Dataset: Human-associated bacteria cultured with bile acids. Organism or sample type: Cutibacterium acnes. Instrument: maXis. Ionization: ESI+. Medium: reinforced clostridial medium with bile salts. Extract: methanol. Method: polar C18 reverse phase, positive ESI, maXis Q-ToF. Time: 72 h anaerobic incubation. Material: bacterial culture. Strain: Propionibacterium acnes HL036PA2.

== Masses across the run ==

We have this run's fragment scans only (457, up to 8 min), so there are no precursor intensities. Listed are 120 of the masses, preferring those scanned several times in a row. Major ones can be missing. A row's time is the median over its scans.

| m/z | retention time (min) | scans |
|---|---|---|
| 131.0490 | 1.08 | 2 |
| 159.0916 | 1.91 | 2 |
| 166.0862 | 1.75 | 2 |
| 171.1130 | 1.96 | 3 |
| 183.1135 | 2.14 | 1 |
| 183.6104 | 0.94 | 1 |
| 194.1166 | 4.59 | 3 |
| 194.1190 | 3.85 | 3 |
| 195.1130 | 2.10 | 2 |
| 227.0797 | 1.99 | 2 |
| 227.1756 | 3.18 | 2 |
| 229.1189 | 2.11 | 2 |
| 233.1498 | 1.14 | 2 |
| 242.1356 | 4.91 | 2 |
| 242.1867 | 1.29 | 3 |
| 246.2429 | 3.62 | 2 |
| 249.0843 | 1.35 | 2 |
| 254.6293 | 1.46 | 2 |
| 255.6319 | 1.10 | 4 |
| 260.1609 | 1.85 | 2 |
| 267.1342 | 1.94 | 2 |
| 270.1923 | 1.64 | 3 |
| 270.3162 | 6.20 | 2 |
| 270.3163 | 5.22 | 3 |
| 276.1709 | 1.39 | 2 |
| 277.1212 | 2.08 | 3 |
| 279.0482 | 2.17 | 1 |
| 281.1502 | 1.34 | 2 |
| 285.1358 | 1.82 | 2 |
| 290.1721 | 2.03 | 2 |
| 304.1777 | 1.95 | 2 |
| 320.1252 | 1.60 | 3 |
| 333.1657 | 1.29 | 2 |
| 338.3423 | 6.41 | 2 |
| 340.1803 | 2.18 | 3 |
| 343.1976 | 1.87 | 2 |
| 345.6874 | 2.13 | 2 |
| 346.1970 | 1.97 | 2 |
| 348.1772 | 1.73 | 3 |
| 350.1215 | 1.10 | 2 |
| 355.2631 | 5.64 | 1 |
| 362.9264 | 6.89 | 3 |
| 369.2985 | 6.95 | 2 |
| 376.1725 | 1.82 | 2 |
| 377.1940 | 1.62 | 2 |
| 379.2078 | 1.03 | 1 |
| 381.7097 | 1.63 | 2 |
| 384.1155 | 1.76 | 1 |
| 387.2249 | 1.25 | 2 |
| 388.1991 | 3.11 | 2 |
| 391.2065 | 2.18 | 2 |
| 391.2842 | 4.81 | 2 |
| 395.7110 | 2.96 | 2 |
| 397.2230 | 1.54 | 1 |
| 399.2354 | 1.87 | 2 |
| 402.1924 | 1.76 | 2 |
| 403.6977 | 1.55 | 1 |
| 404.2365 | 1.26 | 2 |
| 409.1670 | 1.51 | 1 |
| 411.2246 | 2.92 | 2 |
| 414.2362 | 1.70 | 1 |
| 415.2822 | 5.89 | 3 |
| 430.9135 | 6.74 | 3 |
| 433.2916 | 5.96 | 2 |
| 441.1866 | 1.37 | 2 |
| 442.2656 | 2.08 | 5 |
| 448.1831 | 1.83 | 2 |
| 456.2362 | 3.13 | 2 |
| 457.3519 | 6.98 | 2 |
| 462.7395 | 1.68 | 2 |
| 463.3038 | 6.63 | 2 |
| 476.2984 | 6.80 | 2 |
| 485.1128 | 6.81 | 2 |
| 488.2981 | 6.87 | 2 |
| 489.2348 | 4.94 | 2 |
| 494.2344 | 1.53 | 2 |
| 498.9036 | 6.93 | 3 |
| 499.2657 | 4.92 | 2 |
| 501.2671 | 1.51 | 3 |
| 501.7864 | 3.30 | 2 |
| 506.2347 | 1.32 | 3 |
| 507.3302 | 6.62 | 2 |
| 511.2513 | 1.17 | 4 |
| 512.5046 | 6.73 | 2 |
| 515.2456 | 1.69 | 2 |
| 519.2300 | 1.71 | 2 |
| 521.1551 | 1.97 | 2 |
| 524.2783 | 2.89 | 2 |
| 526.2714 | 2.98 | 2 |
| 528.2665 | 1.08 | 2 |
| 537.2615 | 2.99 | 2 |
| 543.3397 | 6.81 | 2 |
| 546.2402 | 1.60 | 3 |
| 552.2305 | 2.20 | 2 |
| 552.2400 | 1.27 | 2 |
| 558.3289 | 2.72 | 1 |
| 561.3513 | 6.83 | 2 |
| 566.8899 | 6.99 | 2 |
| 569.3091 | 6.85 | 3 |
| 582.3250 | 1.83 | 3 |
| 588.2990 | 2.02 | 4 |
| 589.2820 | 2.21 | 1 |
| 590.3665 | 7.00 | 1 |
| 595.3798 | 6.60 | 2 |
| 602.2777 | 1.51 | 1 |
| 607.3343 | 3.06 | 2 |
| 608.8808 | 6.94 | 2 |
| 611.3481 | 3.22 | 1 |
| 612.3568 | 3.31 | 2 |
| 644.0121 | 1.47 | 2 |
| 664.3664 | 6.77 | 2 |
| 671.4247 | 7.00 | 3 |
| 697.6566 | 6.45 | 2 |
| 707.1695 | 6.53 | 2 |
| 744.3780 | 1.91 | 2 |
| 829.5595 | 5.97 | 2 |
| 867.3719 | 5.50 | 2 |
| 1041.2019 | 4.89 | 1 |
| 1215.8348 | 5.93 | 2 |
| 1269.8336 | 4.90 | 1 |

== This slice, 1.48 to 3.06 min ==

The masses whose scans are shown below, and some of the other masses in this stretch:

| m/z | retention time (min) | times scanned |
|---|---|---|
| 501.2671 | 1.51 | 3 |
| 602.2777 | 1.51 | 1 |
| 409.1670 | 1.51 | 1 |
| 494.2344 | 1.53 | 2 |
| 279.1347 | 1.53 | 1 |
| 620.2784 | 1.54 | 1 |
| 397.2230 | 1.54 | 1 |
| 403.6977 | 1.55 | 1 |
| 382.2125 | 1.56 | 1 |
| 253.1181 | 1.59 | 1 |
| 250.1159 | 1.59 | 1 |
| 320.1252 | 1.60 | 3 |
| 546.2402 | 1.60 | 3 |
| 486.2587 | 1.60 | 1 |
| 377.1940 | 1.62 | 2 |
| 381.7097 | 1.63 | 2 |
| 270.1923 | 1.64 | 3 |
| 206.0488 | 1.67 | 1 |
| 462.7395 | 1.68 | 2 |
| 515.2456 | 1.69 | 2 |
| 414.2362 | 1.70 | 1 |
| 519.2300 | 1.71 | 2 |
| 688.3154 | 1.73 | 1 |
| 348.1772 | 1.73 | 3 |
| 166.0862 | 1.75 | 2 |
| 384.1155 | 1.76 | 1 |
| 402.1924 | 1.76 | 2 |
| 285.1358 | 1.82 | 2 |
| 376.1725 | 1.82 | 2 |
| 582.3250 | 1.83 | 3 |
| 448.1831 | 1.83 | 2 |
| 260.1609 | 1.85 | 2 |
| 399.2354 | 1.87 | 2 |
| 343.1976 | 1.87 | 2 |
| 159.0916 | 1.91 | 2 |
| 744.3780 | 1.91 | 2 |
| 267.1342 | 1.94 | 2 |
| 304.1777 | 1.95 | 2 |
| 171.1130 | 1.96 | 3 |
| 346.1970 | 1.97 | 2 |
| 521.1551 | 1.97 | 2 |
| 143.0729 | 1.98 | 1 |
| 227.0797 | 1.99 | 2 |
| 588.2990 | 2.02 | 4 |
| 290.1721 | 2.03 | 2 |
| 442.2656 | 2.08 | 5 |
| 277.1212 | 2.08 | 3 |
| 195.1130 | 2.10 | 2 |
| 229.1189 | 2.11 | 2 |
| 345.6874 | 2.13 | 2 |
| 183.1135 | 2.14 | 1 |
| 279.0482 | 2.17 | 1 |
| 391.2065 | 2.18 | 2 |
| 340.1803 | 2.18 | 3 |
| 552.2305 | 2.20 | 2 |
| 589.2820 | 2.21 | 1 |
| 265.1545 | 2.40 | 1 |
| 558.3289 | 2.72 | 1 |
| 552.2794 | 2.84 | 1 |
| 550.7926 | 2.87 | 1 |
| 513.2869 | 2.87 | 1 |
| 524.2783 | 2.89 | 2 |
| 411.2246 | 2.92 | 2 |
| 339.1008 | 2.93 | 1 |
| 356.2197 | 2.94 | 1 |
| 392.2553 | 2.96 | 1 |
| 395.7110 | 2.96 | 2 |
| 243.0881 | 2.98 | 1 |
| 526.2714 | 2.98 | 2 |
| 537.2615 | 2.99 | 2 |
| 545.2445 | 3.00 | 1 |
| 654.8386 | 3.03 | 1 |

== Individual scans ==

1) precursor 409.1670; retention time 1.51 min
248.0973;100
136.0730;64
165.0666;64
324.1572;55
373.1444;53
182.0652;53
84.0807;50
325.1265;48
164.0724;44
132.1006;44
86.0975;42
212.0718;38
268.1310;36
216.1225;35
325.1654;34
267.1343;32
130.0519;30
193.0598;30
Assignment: Losses from the precursor: 2 H2O to 373.1444. By mass alone: 84.0807 C5H10N+. Often a marker: 84.0807 (lysine or pipecolate immonium); isomers are possible. Formula: undetermined. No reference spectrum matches.

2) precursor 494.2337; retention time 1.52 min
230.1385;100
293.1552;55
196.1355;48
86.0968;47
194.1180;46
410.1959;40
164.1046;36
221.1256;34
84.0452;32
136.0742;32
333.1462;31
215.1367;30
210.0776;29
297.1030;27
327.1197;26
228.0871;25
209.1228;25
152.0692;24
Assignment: Ion formula probably C20H36N3O11+. A better scan would help confirm this. Estimated probability 0.72.
Peak formulas, by exact mass:
84.0452 C4H6NO+
86.0968 C5H12N+
194.1180 C11H16NO2+
210.0776 C13H10N2O+•
228.0871 C10H14NO5+
230.1385 C11H20NO4+
333.1462 C17H21N2O5+

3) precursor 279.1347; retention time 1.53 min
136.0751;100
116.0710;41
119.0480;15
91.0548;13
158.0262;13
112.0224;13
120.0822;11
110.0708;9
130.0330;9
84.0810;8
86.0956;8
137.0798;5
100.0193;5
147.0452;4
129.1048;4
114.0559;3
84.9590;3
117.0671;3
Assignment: Ion C14H19N2O4+, likely [M+H]+ of C14H18N2O4; structure open. Estimated probability 0.90. Likely class: Carboxylic acids and derivatives. A better scan would help confirm this.
Peak formulas, by exact mass:
84.0810 C5H10N+ (C9H9NO4 lost)
86.0956 C5H12N+ (C9H7NO4 lost)
91.0548 C7H7+ (C7H12N2O4 lost)
116.0710 C5H10NO2+ (C9H9NO2 lost)
136.0751 C8H10NO+ (C6H9NO3 lost)

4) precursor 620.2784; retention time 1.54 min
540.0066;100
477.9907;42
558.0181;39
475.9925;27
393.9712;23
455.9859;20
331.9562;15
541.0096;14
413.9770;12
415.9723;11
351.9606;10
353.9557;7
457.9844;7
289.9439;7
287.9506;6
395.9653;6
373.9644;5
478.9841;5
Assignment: The ion is C25H42N5O13+. A better scan would help confirm this. Much of the strong signal is not assigned to this ion.

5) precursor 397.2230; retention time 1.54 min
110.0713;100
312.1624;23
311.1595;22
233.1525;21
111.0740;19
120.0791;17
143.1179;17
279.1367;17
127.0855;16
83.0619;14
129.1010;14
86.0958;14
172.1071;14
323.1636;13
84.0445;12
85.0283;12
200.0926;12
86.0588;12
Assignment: By mass alone: 86.0958 C5H12N+, 85.0283 C4H5O2+, 84.0445 C4H6NO+. Formula: undetermined. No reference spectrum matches.

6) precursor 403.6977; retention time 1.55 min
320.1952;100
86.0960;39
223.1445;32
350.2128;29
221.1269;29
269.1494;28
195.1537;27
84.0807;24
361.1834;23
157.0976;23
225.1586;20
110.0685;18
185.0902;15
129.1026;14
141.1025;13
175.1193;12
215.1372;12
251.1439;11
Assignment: By mass alone: 141.1025 C7H13N2O+, 129.1026 C6H13N2O+, 86.0960 C5H12N+, 84.0807 C5H10N+. Often a marker: 86.0960 (leucine or isoleucine immonium), 84.0807 (lysine or pipecolate immonium); isomers are possible. Formula: undetermined. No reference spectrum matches.

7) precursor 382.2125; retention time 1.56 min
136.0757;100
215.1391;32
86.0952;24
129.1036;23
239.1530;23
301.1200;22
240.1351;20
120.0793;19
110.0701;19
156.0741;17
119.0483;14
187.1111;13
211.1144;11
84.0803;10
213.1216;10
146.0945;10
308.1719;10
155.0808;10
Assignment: Ion formula probably C22H28N3O3+. Estimated probability 0.54.
Peak formulas, by exact mass:
84.0803 C5H10N+
119.0483 C8H7O+
136.0757 C8H10NO+
155.0808 C7H11N2O2+
187.1111 C13H15O+ (C9H13N3O2 lost)
215.1391 C10H19N2O3+ (C12H9N lost)
239.1530 C16H19N2+ (C6H9NO3 lost)
240.1351 C11H18N3O3+ (C11H10 lost)

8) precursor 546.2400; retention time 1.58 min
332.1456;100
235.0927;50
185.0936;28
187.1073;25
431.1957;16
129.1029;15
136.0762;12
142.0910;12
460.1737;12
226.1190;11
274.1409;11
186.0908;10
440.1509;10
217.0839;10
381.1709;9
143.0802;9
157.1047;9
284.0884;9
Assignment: Ion formula probably C22H36N5O11+. A better scan would help confirm this. Estimated probability 0.78.
Peak formulas, by exact mass:
129.1029 C6H13N2O+
136.0762 C8H10NO+
185.0936 C11H11N3+•
186.0908 C12H12NO+
187.1073 C8H15N2O3+
226.1190 C10H16N3O3+
235.0927 C8H15N2O6+
284.0884 C11H14N3O6+
332.1456 C13H22N3O7+
431.1957 C14H31N4O11+ (C8H5N lost)

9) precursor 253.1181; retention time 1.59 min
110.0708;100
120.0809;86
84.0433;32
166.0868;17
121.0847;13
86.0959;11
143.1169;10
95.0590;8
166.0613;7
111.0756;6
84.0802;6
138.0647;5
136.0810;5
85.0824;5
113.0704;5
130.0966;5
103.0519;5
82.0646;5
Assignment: Ion formula probably C12H17N2O4+.

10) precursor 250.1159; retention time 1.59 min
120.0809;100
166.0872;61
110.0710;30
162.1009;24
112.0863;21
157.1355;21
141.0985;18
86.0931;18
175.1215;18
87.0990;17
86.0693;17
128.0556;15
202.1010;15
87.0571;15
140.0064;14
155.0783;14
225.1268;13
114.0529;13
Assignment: Ion C10H17N3NaO3+, likely [M+Na]+ of C10H17N3O3; structure open. This ion alone may not settle the call. Estimated probability 0.73.
Peak formulas, by exact mass:
110.0710 C5H8N3+ (C5H9NaO3 lost)
112.0863 C5H10N3+ (C5H7NaO3 lost)
114.0529 C3H9NNaO2+ (C7H8N2O lost)
120.0809 C8H10N+ (C2H7N2NaO3 lost)
155.0783 C5H12N2NaO2+ (C5H5NO lost)
162.1009 C7H13N3Na+ (C3H4O3 lost)
166.0872 C9H12NO2+ (CH5N2NaO lost)
175.1215 C9H16N2Na+ (CHNO3 lost)

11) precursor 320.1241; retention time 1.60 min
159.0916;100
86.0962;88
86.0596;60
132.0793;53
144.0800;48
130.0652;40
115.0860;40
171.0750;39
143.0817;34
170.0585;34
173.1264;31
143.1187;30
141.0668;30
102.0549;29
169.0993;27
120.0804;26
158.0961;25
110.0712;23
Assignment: Tentatively Tryptophyl-Aspartate, NC(Cc1c[nH]c2ccccc12)C(=O)NC(CC(=O)O)C(=O)O or a related isomer (C15H17N3O5, [M+H]+). Estimated probability 0.62. Likely class: Carboxylic acids and derivatives.
Peak formulas, by exact mass:
86.0596 C4H8NO+
86.0962 C5H12N+
102.0549 C4H8NO2+
110.0712 C5H8N3+
115.0860 C5H11N2O+
120.0804 C8H10N+
130.0652 C9H8N+ (C6H10N2O5 lost)
141.0668 C6H9N2O2+ (C9H9NO3 lost)
143.0817 C6H11N2O2+ (C9H7NO3 lost)
144.0800 C10H10N+ (C5H8N2O5 lost)
158.0961 C11H12N+ (C4H6N2O5 lost)
159.0916 C10H11N2+ (C5H7NO5 lost)

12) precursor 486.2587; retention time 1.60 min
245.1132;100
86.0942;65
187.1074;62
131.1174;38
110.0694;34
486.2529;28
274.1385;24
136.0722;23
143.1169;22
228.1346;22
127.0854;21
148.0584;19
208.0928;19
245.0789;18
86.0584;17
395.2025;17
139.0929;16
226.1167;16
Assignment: Ion formula probably C21H36N5O8+. A better scan would help confirm this. Estimated probability 0.54.
Peak formulas, by exact mass:
131.1174 C6H15N2O+
136.0722 C3H10N3O3+
143.1169 C7H15N2O+
187.1074 C8H15N2O3+
208.0928 C6H14N3O5+
228.1346 C10H18N3O3+
245.0789 C12H11N3O3+•
245.1132 C10H17N2O5+
274.1385 C11H20N3O5+
486.2529 C21H36N5O8+ precursor

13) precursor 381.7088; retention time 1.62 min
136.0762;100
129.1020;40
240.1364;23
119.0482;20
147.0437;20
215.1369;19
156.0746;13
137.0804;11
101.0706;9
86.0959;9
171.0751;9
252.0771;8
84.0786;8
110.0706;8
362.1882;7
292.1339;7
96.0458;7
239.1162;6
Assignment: By mass alone: 136.0762 C8H10NO+, 110.0706 C5H8N3+, 101.0706 C4H9N2O+, 86.0959 C5H12N+. Often a marker: 136.0762 (tyrosine immonium); isomers are possible. Formula: undetermined. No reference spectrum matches.

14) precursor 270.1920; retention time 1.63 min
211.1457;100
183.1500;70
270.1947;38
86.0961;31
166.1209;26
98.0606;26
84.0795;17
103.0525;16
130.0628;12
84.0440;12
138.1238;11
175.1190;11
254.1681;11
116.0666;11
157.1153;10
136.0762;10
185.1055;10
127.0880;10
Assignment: Ion formula probably C12H24N5O2+.

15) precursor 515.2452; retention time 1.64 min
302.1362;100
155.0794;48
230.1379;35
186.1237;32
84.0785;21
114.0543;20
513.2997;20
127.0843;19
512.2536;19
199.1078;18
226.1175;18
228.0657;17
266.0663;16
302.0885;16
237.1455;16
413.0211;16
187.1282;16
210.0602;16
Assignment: Ion C21H35N6O9+, likely [M+H]+ of C21H34N6O9; structure open. A better scan would help confirm this. Estimated probability 0.88.
Peak formulas, by exact mass:
114.0543 C5H8NO2+
155.0794 C5H9N5O+•
186.1237 C8H16N3O2+
199.1078 C9H15N2O3+
210.0602 C6H12NO7+
228.0657 C13H10NO3+
230.1379 C11H20NO4+
302.0885 C12H16NO8+
Ranked candidates for C21H34N6O9 [M+H]+:
CC(C)C(NC(=O)C(N)CC(N)=O)C(=O)N1CCCC1C(=O)NCC(=O)NC(CCC(=O)O)C(=O)O (in silico) 0.11
not listed 0.89

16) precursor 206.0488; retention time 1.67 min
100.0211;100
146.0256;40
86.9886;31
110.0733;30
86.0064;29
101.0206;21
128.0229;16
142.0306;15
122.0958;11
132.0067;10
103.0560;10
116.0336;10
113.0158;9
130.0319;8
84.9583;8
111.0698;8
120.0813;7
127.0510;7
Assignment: Ion C7H12NO4S+, likely [M+H]+ of C7H11NO4S; structure open. Estimated probability 0.84. Likely class: Carboxylic acids and derivatives.
Peak formulas, by exact mass:
86.0064 C3H4NS+ (C4H8O4 lost)
100.0211 C4H6NS+ (C3H6O4 lost)
116.0336 C4H6NO3+ (C3H6OS lost)
130.0319 C5H8NOS+ (C2H4O3 lost)
Ranked candidates for C7H11NO4S [M+H]+:
Telmesteine, CCOC(=O)N1CSCC1C(=O)O 0.10
Dacisteine, CC(=O)NC(CSC(C)=O)C(=O)O 0.06
not listed 0.84

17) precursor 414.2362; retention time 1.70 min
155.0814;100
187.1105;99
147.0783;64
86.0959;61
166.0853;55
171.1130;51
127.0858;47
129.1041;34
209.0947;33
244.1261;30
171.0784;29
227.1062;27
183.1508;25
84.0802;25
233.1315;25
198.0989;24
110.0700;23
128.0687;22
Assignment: Ion formula probably C18H32N5O6+. A better scan would help confirm this. Estimated probability 0.76.
Peak formulas, by exact mass:
84.0802 C5H10N+
86.0959 C5H12N+
127.0858 C6H11N2O+
147.0783 C8H9N3+•
155.0814 C7H11N2O2+
171.0784 C10H9N3+•
171.1130 C8H15N2O2+
187.1105 C11H13N3+•
198.0989 C7H12N5O2+
209.0947 C13H11N3+•
227.1062 C15H15O2+
244.1261 C5H18N5O6+ (C13H14 lost)

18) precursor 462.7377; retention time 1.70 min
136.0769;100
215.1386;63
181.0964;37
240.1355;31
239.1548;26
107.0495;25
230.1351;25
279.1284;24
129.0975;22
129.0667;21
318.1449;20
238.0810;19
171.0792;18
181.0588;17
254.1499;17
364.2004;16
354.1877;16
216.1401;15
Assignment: By mass alone: 107.0495 C7H7O+. Formula: undetermined. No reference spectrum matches.

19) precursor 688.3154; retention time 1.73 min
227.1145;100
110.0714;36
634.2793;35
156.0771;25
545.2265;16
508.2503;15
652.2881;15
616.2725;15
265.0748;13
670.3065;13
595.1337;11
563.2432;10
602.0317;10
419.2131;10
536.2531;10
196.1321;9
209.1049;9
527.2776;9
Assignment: Losses from the precursor: H2O to 670.3065, C6H12O6 to 508.2503. Formula: undetermined. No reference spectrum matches.

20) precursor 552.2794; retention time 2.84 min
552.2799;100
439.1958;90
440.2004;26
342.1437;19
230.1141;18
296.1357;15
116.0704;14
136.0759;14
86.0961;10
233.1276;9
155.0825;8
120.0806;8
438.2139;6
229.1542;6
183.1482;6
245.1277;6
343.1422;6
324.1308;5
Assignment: Tentatively CCC(C)C(NC(=O)C1CCCN1C(=O)C(Cc1ccccc1)NC(=O)C1CCCN1C(=O)CN)C(=O)O or a related isomer (C27H39N5O6, [M+Na]+). Estimated probability 0.51.
Peak formulas, by exact mass:
86.0961 C5H12N+
116.0704 C5H10NO2+
120.0806 C8H10N+
136.0759 C8H10NO+
229.1542 C11H21N2O3+
233.1276 C13H17N2O2+
245.1277 C14H17N2O2+
343.1422 C20H20N2NaO2+
552.2799 C27H39N5NaO6+ precursor
Ranked candidates for C27H39N5O6 [M+Na]+:
CCC(C)C(NC(=O)C1CCCN1C(=O)C(Cc1ccccc1)NC(=O)C1CCCN1C(=O)CN)C(=O)O 0.11
CC(C)CC(NC(=O)C1CCCN1C(=O)C(Cc1ccccc1)NC(=O)C1CCCN1C(=O)CN)C(=O)O 0.05
not listed 0.84

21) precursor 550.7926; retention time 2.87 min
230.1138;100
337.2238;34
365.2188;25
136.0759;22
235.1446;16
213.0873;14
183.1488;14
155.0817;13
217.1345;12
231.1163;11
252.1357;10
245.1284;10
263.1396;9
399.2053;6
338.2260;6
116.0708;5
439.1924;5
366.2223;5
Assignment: By mass alone: 136.0759 C8H10NO+, 116.0708 C5H10NO2+. Often a marker: 136.0759 (tyrosine immonium); isomers are possible. Formula: undetermined. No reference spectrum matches.

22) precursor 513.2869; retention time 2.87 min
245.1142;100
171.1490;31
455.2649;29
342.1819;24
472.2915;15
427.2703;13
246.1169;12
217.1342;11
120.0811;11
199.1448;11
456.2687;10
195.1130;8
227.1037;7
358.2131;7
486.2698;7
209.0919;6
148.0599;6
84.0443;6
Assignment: By mass alone: 120.0811 C8H10N+, 84.0443 C4H6NO+. Formula: undetermined. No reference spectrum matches.

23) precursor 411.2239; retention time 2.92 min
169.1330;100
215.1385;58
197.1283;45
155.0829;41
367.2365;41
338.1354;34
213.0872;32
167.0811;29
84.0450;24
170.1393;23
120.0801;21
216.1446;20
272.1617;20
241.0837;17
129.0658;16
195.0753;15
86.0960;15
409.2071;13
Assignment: Ion formula probably C19H31N4O6+. A better scan would help confirm this. Estimated probability 0.77.
Peak formulas, by exact mass:
84.0450 C4H6NO+
86.0960 C5H12N+
120.0801 C8H10N+
129.0658 C5H9N2O2+
167.0811 C8H11N2O2+
169.1330 C9H17N2O+
195.0753 C9H11N2O3+
197.1283 C10H17N2O2+
213.0872 C9H13N2O4+ (C10H18N2O2 lost)
215.1385 C10H19N2O3+ (C9H12N2O3 lost)
338.1354 C15H20N3O6+ (C4H11N lost)

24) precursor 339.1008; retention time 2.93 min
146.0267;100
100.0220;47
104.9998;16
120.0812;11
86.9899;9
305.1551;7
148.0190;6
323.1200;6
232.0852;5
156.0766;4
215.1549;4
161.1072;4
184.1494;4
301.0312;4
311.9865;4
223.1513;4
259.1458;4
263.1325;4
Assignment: Ion formula probably C15H19N2O5S+. Estimated probability 0.52.
Peak formulas, by exact mass:
86.9899 C3H3OS+
100.0220 C4H6NS+
104.9998 C3H5O2S+
120.0812 C8H10N+
146.0267 C5H8NO2S+ (C10H11NO3 lost)
161.1072 C10H13N2+ (C5H6O5S lost)
215.1549 C14H19N2+ (CO5S lost)

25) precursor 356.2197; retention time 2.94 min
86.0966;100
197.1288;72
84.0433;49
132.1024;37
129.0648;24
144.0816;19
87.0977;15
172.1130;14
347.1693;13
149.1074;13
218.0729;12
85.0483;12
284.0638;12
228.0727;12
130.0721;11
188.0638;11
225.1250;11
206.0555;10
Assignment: Ion formula probably C17H30N3O5+. A better scan would help confirm this. Estimated probability 0.87.
Peak formulas, by exact mass:
86.0966 C5H12N+
132.1024 C6H14NO2+
144.0816 C10H10N+
149.1074 C9H13N2+
172.1130 C12H14N+
197.1288 C10H17N2O2+ (C7H13NO3 lost)
225.1250 C14H15N3+•
228.0727 C9H12N2O5+•

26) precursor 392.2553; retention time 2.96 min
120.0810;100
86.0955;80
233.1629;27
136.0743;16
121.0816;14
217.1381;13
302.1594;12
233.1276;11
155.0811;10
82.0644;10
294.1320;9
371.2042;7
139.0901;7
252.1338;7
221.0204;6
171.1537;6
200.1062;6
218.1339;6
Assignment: Ion C21H34N3O4+, likely [M+H]+ of C21H33N3O4; structure open. Estimated probability 0.81.
Peak formulas, by exact mass:
82.0644 C5H8N+
86.0955 C5H12N+
120.0810 C8H10N+
155.0811 C7H11N2O2+
200.1062 C13H14NO+ (C8H20N2O3 lost)
233.1276 C13H17N2O2+ (C8H17NO2 lost)
252.1338 C12H18N3O3+ (C9H16O lost)
Ranked candidates for C21H33N3O4 [M+H]+:
Leu-Phe-Leu, CC(C)CC(N)C(=O)NC(Cc1ccccc1)C(=O)NC(CC(C)C)C(=O)O 0.10
Phe-Ile-Ile, CCC(C)C(NC(=O)C(NC(=O)C(N)Cc1ccccc1)C(C)CC)C(=O)O 0.08
Ile-Phe-Ile, CCC(C)C(N)C(=O)NC(Cc1ccccc1)C(=O)NC(C(=O)O)C(C)CC 0.06
Ile-Phe-Leu, CCC(C)C(N)C(=O)NC(Cc1ccccc1)C(=O)NC(CC(C)C)C(=O)O 0.06
Leu-Phe-Ile, CCC(C)C(NC(=O)C(Cc1ccccc1)NC(=O)C(N)CC(C)C)C(=O)O 0.05
not listed 0.65

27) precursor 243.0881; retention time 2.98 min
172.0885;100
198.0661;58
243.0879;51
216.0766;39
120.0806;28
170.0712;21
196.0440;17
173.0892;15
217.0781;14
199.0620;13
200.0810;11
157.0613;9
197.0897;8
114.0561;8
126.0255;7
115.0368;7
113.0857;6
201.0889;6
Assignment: Tentatively lumichrome, Cc1cc2nc3[nH]c(=O)[nH]c(=O)c3nc2cc1C (C12H10N4O2, [M+H]+).

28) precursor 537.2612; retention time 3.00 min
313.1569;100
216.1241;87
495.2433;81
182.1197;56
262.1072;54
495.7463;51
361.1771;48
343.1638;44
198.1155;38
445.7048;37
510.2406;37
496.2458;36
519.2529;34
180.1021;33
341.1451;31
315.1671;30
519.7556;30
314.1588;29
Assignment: Formula candidates: C27H41N2O7S+, score 0.10. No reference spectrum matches.

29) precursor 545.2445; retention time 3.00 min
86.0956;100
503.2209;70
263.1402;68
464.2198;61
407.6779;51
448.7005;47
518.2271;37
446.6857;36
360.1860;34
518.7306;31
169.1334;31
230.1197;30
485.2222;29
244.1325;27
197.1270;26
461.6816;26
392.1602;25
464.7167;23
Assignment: Losses from the precursor: C2H4O2 to 485.2222. By mass alone: 86.0956 C5H12N+. Often a marker: 86.0956 (leucine or isoleucine immonium); isomers are possible. Formula candidates: C33H34N2NaO4+, score 0.33. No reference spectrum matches.

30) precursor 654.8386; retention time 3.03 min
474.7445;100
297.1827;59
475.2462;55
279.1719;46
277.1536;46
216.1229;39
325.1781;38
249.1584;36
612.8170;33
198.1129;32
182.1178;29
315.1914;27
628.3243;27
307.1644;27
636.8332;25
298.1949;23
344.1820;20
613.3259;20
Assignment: Formula: undetermined. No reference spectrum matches.

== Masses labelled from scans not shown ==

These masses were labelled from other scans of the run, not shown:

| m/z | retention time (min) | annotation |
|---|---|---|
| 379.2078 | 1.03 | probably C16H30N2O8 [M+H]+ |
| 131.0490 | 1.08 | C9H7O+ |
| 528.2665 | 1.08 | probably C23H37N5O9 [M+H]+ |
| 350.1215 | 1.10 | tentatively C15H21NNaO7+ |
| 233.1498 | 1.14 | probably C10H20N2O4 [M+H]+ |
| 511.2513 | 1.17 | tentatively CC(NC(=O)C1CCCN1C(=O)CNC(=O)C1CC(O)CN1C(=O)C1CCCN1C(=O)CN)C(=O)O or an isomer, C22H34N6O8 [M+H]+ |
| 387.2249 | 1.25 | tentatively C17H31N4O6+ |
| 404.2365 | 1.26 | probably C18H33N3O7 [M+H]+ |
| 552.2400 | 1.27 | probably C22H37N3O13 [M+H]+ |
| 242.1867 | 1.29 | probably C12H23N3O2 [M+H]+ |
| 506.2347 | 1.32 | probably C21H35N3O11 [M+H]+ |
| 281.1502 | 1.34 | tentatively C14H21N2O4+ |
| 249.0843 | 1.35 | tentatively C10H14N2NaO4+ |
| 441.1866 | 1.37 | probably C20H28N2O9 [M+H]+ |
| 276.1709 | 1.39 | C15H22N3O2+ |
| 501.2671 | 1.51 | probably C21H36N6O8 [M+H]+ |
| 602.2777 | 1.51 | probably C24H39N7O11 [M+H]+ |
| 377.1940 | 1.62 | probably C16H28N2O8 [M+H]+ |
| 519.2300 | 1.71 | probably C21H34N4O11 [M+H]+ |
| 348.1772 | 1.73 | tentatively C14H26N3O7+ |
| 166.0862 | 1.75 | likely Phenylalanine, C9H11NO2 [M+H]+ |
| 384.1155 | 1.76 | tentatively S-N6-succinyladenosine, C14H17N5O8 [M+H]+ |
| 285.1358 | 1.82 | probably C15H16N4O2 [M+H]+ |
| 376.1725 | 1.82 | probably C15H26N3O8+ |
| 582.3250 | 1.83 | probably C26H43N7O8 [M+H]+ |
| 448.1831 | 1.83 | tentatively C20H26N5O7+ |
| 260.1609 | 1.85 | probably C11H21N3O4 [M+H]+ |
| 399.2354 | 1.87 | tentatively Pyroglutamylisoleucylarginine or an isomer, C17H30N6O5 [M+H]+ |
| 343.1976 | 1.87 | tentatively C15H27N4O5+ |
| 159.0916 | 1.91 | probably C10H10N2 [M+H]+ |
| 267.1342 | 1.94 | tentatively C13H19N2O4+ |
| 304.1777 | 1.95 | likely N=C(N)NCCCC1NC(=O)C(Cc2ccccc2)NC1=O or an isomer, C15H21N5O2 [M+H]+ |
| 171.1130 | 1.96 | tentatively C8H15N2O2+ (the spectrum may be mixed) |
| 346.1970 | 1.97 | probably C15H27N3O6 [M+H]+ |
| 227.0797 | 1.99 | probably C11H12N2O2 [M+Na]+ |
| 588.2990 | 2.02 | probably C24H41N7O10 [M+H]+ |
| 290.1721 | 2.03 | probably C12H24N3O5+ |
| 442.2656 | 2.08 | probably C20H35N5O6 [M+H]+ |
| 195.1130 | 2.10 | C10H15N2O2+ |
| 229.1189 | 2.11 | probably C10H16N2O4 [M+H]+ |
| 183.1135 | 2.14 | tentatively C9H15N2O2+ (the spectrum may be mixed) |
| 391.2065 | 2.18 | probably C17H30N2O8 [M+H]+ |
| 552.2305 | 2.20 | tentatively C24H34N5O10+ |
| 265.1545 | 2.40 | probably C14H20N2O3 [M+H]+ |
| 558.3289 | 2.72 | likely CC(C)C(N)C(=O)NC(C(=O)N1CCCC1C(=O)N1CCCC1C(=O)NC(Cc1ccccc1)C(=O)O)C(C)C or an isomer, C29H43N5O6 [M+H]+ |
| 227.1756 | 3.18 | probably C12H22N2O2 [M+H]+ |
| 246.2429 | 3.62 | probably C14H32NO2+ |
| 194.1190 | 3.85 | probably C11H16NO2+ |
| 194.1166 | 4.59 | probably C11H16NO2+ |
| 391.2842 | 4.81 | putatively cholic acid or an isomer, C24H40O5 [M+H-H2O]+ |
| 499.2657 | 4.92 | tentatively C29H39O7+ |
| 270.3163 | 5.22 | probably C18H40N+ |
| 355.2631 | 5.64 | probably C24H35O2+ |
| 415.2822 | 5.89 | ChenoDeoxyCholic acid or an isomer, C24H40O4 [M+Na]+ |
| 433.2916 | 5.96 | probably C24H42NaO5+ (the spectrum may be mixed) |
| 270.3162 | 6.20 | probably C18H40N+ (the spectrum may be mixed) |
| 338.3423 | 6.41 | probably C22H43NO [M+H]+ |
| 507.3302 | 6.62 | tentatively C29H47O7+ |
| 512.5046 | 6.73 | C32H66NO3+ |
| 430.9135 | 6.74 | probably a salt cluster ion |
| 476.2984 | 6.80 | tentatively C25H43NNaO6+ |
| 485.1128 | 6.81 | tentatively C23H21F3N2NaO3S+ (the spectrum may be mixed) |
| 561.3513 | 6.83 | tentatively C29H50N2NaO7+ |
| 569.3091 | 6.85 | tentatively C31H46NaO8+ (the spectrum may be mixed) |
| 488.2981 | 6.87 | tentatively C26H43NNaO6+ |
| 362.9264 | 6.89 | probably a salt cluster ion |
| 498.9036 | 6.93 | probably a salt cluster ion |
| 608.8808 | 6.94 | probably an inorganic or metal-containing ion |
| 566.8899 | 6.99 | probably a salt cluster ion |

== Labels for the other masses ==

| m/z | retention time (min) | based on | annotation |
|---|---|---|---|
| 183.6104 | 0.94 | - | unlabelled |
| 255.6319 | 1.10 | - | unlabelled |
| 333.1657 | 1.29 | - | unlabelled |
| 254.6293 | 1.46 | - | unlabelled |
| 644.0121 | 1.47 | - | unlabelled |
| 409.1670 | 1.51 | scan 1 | unlabelled |
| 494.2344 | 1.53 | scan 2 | tentatively C20H36N3O11+ |
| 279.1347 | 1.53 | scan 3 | probably C14H18N2O4 [M+H]+ |
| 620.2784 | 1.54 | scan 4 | probably C25H42N5O13+ (the spectrum may be mixed) |
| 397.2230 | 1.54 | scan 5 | unlabelled |
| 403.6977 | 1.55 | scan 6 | unlabelled |
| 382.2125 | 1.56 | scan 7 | tentatively C22H28N3O3+ |
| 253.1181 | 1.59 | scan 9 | tentatively C12H17N2O4+ |
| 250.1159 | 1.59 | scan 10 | probably C10H17N3O3 [M+Na]+ |
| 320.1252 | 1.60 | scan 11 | tentatively Tryptophyl-Aspartate or an isomer, C15H17N3O5 [M+H]+ |
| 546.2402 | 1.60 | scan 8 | tentatively C22H36N5O11+ |
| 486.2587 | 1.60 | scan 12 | tentatively C21H36N5O8+ |
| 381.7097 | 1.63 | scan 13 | unlabelled |
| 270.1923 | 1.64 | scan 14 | tentatively C12H24N5O2+ |
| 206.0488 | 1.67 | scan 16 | probably C7H11NO4S [M+H]+ |
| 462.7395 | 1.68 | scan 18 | unlabelled |
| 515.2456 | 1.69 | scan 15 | probably C21H34N6O9 [M+H]+ |
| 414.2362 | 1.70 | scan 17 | tentatively C18H32N5O6+ |
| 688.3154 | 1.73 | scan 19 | unlabelled |
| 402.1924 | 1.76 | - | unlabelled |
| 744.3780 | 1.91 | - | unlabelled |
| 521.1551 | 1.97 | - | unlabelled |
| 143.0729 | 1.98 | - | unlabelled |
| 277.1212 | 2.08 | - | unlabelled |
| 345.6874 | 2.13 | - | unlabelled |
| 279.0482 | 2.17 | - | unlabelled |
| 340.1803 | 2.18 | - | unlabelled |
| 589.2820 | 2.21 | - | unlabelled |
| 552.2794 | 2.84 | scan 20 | tentatively CCC(C)C(NC(=O)C1CCCN1C(=O)C(Cc1ccccc1)NC(=O)C1CCCN1C(=O)CN)C(=O)O or an isomer, C27H39N5O6 [M+Na]+ |
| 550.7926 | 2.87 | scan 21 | unlabelled |
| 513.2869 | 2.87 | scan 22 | unlabelled |
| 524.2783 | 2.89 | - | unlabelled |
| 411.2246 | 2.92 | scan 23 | tentatively C19H31N4O6+ |
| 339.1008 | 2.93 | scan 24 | tentatively C15H19N2O5S+ |
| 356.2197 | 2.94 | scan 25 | tentatively C17H30N3O5+ |
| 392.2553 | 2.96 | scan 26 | probably C21H33N3O4 [M+H]+ |
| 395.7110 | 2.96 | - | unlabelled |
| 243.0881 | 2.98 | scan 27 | tentatively lumichrome, C12H10N4O2 [M+H]+ |
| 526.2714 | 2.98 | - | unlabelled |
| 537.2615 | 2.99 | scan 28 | unlabelled |
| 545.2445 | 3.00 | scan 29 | unlabelled |
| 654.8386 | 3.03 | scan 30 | unlabelled |
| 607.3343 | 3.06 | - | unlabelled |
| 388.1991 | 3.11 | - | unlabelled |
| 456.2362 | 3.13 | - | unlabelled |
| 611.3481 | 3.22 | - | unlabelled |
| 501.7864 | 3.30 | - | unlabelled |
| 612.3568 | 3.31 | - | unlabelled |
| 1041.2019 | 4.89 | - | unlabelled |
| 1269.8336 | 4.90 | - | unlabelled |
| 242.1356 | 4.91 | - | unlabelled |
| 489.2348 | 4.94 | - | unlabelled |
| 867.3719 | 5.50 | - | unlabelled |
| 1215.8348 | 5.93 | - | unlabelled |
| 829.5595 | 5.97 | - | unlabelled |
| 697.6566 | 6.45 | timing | probably [2M+Na]+ of the molecule that gives 338.3423 (C22H43NO) |
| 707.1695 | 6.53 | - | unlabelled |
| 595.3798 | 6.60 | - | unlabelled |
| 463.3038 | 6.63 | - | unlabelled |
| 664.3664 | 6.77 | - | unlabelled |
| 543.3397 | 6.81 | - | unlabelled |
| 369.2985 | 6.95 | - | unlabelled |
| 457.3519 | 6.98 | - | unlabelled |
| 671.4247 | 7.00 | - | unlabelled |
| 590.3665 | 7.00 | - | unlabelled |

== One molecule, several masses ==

- At 6.41 min, 2 masses probably come from one molecule, C22H43NO: 338.3423 [M+H]+ and 697.6566 [2M+Na]+.